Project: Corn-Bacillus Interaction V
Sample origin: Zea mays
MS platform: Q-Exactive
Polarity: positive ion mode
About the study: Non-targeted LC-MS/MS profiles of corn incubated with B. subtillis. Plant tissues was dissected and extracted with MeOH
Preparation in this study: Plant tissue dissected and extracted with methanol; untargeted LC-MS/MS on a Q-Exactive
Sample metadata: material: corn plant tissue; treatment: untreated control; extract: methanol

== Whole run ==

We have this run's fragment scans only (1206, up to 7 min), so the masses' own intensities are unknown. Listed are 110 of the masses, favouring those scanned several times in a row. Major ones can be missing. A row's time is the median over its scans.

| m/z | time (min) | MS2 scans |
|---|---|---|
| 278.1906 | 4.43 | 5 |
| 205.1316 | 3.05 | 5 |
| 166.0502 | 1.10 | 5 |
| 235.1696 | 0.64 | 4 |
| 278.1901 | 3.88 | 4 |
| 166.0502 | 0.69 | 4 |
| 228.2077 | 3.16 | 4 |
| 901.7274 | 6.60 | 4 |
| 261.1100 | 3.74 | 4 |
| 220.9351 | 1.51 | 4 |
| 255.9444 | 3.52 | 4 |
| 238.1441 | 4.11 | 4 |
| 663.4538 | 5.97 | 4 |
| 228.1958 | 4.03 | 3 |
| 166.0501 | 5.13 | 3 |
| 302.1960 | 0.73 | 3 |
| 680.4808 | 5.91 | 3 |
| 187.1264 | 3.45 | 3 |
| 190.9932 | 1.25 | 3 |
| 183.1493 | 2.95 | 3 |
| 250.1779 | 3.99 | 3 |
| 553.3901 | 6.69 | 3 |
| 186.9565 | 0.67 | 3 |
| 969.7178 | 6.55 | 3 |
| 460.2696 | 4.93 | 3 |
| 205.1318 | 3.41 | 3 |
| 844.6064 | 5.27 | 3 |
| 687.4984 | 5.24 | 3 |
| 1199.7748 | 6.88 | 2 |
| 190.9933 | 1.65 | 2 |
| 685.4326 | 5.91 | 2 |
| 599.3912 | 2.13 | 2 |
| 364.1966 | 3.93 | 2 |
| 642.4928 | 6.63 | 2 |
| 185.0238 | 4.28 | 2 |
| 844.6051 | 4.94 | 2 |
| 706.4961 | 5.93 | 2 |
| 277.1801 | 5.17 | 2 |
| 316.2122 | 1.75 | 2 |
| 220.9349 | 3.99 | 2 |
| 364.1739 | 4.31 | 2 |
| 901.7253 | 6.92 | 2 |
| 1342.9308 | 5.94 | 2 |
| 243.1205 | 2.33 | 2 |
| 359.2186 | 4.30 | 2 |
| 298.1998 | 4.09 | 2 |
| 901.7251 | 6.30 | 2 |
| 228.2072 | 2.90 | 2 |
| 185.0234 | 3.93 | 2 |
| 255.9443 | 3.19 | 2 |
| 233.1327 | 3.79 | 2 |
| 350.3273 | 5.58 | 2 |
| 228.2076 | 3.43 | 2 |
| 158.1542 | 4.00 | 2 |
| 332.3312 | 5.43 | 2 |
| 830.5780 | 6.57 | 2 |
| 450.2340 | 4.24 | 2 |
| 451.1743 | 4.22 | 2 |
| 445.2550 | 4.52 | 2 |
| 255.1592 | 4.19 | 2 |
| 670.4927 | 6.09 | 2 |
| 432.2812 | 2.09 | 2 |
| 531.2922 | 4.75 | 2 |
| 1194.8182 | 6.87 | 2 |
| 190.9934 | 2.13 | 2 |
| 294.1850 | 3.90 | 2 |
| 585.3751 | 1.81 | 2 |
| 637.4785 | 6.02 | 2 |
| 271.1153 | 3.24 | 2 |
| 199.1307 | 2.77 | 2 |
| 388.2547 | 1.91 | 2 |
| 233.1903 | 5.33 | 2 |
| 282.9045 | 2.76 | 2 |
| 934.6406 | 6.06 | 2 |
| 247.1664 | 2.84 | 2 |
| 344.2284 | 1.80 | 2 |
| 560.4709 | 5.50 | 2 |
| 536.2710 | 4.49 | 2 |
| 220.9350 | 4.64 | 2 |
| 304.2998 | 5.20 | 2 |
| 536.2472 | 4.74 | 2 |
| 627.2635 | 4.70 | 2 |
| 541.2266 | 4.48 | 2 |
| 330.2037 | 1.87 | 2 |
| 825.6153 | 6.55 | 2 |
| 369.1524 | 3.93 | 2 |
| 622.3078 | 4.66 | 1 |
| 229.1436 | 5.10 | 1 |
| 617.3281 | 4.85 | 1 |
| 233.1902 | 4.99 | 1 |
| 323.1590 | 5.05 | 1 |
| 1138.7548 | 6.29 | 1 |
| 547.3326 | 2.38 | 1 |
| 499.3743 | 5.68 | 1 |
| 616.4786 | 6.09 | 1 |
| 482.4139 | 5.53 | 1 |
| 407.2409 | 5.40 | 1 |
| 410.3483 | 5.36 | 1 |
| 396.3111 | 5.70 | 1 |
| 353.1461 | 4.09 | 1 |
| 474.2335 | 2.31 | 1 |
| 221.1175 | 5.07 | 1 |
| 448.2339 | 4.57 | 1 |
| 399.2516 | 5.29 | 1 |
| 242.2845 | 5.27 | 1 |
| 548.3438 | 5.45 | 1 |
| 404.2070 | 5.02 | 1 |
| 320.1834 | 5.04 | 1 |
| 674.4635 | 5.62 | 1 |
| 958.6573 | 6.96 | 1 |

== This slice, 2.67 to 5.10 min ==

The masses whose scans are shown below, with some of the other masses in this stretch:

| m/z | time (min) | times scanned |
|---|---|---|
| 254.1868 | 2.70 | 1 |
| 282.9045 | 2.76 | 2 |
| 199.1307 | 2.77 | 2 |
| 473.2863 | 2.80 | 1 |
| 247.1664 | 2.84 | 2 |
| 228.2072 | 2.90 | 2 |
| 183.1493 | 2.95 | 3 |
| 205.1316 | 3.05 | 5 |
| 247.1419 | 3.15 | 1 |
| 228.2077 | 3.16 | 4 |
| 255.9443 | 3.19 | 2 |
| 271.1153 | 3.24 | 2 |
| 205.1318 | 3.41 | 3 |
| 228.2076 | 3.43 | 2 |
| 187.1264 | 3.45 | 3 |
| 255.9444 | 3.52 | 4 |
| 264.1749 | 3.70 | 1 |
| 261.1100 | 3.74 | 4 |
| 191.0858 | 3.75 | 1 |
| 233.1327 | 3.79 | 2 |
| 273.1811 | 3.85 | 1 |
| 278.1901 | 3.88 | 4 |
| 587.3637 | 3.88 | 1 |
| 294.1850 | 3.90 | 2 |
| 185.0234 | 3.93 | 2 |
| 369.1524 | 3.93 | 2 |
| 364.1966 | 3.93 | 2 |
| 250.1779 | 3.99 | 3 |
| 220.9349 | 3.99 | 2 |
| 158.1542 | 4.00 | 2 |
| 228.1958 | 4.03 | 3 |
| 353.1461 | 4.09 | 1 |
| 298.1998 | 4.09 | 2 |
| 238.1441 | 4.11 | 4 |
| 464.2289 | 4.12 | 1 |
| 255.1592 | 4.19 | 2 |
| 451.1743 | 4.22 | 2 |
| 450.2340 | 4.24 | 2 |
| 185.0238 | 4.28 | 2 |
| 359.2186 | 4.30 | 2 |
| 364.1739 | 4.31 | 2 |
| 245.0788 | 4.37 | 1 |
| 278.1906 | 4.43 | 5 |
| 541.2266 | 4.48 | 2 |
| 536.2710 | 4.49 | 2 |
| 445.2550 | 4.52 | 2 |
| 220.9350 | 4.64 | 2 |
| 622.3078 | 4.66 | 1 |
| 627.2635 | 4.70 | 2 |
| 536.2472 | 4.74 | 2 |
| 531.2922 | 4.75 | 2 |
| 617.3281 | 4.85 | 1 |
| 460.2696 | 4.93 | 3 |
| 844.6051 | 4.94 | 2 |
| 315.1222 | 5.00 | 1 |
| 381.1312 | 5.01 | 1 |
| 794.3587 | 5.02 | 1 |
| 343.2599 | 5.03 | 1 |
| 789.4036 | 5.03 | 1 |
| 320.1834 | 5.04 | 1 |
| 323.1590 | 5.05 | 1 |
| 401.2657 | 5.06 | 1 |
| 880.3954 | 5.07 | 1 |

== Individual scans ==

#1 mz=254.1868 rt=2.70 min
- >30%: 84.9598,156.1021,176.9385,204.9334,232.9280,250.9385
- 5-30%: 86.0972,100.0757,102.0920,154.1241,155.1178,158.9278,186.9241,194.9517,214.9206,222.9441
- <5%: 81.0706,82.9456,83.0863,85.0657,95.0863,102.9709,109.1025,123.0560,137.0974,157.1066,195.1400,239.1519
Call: Small ions: 156.1021 C8H14NO2+, 102.0920 C5H12NO+, 100.0757 C5H10NO+, 86.0972 C5H12N+.

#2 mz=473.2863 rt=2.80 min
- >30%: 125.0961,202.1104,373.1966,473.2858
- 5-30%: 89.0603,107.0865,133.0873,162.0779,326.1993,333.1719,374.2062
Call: Small ions: 125.0961 C8H13O+, 89.0603 C4H9O2+. Possible markers: 89.0603 (polyethylene glycol unit).

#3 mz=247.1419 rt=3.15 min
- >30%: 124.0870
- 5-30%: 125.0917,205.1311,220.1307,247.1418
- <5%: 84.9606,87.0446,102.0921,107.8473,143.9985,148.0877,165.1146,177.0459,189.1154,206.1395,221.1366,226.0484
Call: Precursor loses HCN to 220.1307. Small ions: 124.0870 C6H10N3+.

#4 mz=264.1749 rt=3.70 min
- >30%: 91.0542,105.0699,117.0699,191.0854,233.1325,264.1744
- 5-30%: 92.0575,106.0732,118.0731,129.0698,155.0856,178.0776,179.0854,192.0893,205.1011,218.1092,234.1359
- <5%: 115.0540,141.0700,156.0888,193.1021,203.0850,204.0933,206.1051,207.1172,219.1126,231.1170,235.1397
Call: The ion is C19H22N+. Estimated probability 1.00. Class: Dibenzocycloheptenes.
Peak formulas, by exact mass: 91.0542 C7H7+ (C12H15N lost); 105.0699 C8H9+ (C11H13N lost); 117.0699 C9H9+ (C10H13N lost); 129.0698 C10H9+ (C9H13N lost); 155.0856 C12H11+ (C7H11N lost); 179.0854 C14H11+ (C5H11N lost); 191.0854 C15H11+ (C4H11N lost); 205.1011 C16H13+ (C3H9N lost); 218.1092 C17H14+•; 233.1325 C18H17+ (CH5N lost); 264.1744 C19H22N+ precursor

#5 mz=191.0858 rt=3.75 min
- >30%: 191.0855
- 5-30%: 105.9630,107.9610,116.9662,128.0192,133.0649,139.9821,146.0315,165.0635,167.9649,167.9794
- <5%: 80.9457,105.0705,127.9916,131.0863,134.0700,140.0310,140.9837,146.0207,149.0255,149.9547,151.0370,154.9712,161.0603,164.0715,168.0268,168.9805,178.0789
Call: Ion formula probably C15H11+. Possibly formed in the source. Some main peaks are unassigned, so the spectrum may be mixed.

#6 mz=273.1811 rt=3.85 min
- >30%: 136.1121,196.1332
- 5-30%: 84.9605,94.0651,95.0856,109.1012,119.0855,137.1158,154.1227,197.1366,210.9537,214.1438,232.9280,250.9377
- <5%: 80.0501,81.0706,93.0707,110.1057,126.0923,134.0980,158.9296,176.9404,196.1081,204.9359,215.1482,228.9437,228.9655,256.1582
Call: Likely formula C13H21NO4 ([M+NH4]+, ion C13H25N2O4+). Estimated probability 0.94.
Peak formulas, by exact mass: 94.0651 C6H8N+ (C7H17NO4 lost); 95.0856 C7H11+ (C6H14N2O4 lost); 109.1012 C8H13+ (C5H12N2O4 lost); 119.0855 C9H11+; 136.1121 C9H14N+ (C4H11NO4 lost); 154.1227 C9H16NO+ (C4H9NO3 lost); 196.1332 C11H18NO2+ (C2H7NO2 lost); 214.1438 C11H20NO3+ (C2H5NO lost)

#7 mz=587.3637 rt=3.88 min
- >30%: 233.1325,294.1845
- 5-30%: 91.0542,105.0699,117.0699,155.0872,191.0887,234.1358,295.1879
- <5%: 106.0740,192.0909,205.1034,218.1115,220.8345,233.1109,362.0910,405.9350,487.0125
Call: The ion is C40H47N2O2+. Estimated probability 0.99. Class: Dibenzocycloheptenes.
Peak formulas, by exact mass: 91.0542 C7H7+; 105.0699 C8H9+; 117.0699 C9H9+; 233.1325 C18H17+; 294.1845 C20H24NO+

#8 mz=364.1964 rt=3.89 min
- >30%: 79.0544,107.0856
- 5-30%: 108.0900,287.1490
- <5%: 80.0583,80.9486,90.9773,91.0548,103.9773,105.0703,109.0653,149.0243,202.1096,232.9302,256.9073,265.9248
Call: Likely formula C16H26O8 ([M+NH4]+, ion C16H30NO8+). Estimated probability 0.97. Class: Carboxylic acids and derivatives.
Possible structures for C16H26O8 [M+NH4]+ (probability): 3,6,8-triacetyloxyoctyl acetate, CC(=O)OCCC(CCC(CCOC(C)=O)OC(C)=O)OC(C)=O, p=0.20; [6-acetyloxy-2,5-bis(acetyloxymethyl)hexyl] acetate, CC(=O)OCC(CCC(COC(C)=O)COC(C)=O)COC(C)=O, p=0.08; 2,7,8-triacetyloxyoctyl acetate, CC(=O)OCC(CCCCC(COC(C)=O)OC(C)=O)OC(C)=O, p=0.04; (3,5,6-triacetyloxy-2-methylheptyl) acetate, CC(=O)OCC(C)C(CC(OC(C)=O)C(C)OC(C)=O)OC(C)=O, p=0.04; none of these, p=0.64
Peak formulas, by exact mass: 79.0544 C6H7+; 107.0856 C8H11+; 287.1490 C14H23O6+ (C2H7NO2 lost)

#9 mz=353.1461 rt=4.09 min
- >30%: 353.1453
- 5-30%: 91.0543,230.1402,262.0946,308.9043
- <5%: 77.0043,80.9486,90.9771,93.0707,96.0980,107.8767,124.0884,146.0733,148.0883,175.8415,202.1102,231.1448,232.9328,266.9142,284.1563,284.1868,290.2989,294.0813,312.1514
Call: Small ions: 93.0707 C7H9+, 91.0543 C7H7+. Possible markers: 91.0543 (benzyl or tropylium).

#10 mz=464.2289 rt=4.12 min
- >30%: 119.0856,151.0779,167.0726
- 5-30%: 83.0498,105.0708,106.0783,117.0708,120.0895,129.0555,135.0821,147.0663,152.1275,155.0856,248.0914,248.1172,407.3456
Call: The ion is C24H34NO8+. This ion alone may not settle the call. Estimated probability 0.93.
Peak formulas, by exact mass: 83.0498 C5H7O+; 105.0708 C8H9+; 117.0708 C9H9+; 119.0856 C9H11+; 129.0555 C6H9O3+; 155.0856 C12H11+; 167.0726 C12H9N+•; 248.0914 C13H14NO4+

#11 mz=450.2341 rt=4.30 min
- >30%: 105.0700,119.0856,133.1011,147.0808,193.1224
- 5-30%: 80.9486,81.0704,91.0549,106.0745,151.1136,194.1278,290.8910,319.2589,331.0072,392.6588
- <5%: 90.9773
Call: Likely formula C20H32O10 ([M+NH4]+, ion C20H36NO10+). Estimated probability 0.95. Class: Carboxylic acids and derivatives.
Possible structures for C20H32O10 [M+NH4]+ (probability): 5,6,7,8-tetraacetyloxydodecanoic acid, CCCCC(OC(C)=O)C(OC(C)=O)C(OC(C)=O)C(CCCC(=O)O)OC(C)=O, p=0.08; CC(=O)OCCC(CC(CC(CC(C)OC(C)=O)OC(C)=O)OC(C)=O)OC(C)=O (in silico), p=0.04; none of these, p=0.88
Peak formulas, by exact mass: 81.0704 C6H9+; 91.0549 C7H7+; 105.0700 C8H9+; 119.0856 C9H11+; 133.1011 C10H13+; 147.0808 C10H11O+; 193.1224 C12H17O2+

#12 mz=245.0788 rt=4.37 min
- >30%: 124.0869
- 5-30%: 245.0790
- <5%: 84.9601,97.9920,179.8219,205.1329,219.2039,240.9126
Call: The ion is C12H14NaO4+. This ion alone may not settle the call.

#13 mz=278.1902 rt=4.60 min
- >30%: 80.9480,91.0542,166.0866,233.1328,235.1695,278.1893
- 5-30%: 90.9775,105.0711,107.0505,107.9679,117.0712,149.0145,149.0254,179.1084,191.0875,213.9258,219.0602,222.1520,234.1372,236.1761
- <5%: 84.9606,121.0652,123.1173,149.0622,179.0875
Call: The ion is C20H24N+. This scan alone may not settle the call.

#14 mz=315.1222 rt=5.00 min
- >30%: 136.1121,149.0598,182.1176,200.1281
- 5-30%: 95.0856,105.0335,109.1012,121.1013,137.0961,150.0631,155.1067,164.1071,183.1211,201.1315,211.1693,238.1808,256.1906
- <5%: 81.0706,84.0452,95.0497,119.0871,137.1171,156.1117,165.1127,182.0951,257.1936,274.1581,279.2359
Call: [M+H]+ of C18H18O5, probably Diethylene glycol dibenzoate, O=C(OCCOCCOC(=O)c1ccccc1)c1ccccc1. Some main peaks are unassigned, so the spectrum may be mixed.

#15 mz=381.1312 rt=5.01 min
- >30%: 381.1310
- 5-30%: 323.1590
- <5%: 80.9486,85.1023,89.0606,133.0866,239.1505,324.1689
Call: Ion formula probably C20H22NaO6+. This scan alone may not settle the call.

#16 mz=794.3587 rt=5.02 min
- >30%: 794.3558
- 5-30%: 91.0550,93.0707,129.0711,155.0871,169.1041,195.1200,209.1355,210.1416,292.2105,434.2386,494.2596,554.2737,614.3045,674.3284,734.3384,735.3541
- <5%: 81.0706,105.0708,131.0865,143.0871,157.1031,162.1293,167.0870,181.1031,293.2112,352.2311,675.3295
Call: Precursor loses C2H4O2 to 734.3384. Small ions: 93.0707 C7H9+, 91.0550 C7H7+, 81.0706 C6H9+. Possible markers: 91.0550 (benzyl or tropylium).

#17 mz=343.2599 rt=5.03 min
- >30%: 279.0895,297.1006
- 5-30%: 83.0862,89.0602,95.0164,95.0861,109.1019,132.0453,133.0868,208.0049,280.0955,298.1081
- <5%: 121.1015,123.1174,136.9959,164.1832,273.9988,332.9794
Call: Ion formula probably C18H35N2O4+. This ion alone may not settle the call. Some main peaks are unassigned, so the spectrum may be mixed.

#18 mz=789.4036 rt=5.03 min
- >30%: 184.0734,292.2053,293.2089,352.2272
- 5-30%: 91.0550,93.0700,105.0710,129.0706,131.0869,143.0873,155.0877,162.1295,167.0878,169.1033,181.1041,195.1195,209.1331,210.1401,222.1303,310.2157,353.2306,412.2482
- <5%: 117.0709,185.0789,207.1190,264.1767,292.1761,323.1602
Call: Small ions: 129.0706 C10H9+, 93.0700 C7H9+, 91.0550 C7H7+.

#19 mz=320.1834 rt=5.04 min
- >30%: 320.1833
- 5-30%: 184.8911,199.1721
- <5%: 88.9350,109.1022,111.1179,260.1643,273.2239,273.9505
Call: Ion formula probably C16H27NNaO4+. This scan alone may not settle the call.

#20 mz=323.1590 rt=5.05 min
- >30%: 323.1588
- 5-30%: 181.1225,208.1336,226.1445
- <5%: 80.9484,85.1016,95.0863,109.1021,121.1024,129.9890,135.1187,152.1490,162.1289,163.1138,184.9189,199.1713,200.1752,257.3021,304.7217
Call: Small ions: 95.0863 C7H11+, 85.1016 C6H13+.

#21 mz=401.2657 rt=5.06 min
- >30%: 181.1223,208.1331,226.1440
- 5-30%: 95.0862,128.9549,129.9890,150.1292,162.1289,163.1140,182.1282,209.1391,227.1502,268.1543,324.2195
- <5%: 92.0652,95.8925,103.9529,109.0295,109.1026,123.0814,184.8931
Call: Ion formula probably C20H37N2O6+. Estimated probability 0.57.
Peak formulas, by exact mass: 95.0862 C7H11+; 123.0814 C8H11O+; 129.9890 C4H2O5+•; 181.1223 C11H17O2+; 208.1331 C12H18NO2+ (C8H19NO4 lost); 226.1440 C12H20NO3+ (C8H17NO3 lost); 268.1543 C14H22NO4+ (C6H15NO2 lost)

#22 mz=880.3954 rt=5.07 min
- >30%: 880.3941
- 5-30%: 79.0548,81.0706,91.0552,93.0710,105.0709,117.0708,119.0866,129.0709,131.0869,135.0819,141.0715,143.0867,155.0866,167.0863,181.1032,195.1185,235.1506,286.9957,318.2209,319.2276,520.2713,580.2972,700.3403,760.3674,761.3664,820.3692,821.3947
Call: Small ions: 167.0863 C13H11+, 81.0706 C6H9+, 79.0548 C6H7+.

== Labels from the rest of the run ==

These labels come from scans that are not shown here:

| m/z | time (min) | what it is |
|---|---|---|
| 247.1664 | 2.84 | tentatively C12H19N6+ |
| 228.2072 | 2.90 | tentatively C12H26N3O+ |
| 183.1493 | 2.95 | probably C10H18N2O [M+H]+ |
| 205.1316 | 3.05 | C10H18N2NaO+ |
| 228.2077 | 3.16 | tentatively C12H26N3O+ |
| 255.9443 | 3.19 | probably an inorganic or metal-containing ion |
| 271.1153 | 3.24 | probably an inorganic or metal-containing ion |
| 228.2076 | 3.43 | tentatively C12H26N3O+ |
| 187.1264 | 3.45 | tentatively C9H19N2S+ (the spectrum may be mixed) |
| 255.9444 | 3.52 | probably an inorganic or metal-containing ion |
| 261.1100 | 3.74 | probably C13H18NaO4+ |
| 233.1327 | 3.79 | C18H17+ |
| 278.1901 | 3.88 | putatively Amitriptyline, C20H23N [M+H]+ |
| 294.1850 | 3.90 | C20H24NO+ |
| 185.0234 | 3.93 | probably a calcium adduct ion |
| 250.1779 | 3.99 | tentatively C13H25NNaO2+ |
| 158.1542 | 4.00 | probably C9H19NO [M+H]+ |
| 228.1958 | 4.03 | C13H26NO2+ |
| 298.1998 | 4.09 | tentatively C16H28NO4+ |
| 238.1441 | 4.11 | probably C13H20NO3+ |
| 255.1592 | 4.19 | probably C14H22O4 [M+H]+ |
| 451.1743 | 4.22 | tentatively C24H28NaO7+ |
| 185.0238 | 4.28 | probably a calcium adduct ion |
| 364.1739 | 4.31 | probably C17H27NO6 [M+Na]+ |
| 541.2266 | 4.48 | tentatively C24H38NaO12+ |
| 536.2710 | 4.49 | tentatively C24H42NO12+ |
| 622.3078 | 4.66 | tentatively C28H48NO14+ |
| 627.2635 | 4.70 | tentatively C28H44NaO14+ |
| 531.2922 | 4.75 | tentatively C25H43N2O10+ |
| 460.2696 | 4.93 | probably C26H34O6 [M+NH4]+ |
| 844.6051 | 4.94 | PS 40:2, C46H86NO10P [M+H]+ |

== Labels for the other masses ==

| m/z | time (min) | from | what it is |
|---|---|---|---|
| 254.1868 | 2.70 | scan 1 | unassigned |
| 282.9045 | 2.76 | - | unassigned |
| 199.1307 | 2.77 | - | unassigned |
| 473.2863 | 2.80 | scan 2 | unassigned |
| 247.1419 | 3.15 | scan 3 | unassigned |
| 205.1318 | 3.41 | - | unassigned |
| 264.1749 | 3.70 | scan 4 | C19H22N+ |
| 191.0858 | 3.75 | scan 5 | tentatively C15H11+ (the spectrum may be mixed) |
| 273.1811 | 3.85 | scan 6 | probably C13H21NO4 [M+NH4]+ |
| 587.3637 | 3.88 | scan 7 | C40H47N2O2+ |
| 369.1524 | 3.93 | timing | probably [M+Na]+ of the molecule that gives 364.1966 (C16H26O8) |
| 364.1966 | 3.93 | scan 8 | probably C16H26O8 [M+NH4]+ |
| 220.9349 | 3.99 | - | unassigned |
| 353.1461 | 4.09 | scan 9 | unassigned |
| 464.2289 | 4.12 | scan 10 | probably C24H34NO8+ |
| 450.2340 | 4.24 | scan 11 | probably C20H32O10 [M+NH4]+ |
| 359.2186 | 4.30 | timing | probably [M+NH4]+ of the molecule that gives 364.1739 (C17H27NO6) |
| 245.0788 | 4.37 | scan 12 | probably C12H14NaO4+ |
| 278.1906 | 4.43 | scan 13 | probably C20H24N+ |
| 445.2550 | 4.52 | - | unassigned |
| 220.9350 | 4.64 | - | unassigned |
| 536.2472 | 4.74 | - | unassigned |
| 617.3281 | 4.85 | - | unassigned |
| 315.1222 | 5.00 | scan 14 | likely Diethylene glycol dibenzoate, C18H18O5 [M+H]+ (the spectrum may be mixed), usually a lab contaminant |
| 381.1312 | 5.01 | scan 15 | tentatively C20H22NaO6+ |
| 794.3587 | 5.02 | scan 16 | unassigned |
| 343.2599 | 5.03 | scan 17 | tentatively C18H35N2O4+ (the spectrum may be mixed) |
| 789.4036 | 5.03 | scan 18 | unassigned |
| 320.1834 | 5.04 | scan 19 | tentatively C16H27NNaO4+ |
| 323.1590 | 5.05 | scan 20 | unassigned |
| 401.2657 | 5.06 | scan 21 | tentatively C20H37N2O6+ |
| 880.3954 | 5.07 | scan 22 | unassigned |

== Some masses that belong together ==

- At 3.93 min, 2 masses probably come from one molecule, C16H26O8: 364.1966 [M+NH4]+ and 369.1524 [M+Na]+.
- At 4.31 min, 2 masses probably come from one molecule, C17H27NO6: 364.1739 [M+Na]+ and 359.2186 [M+NH4]+.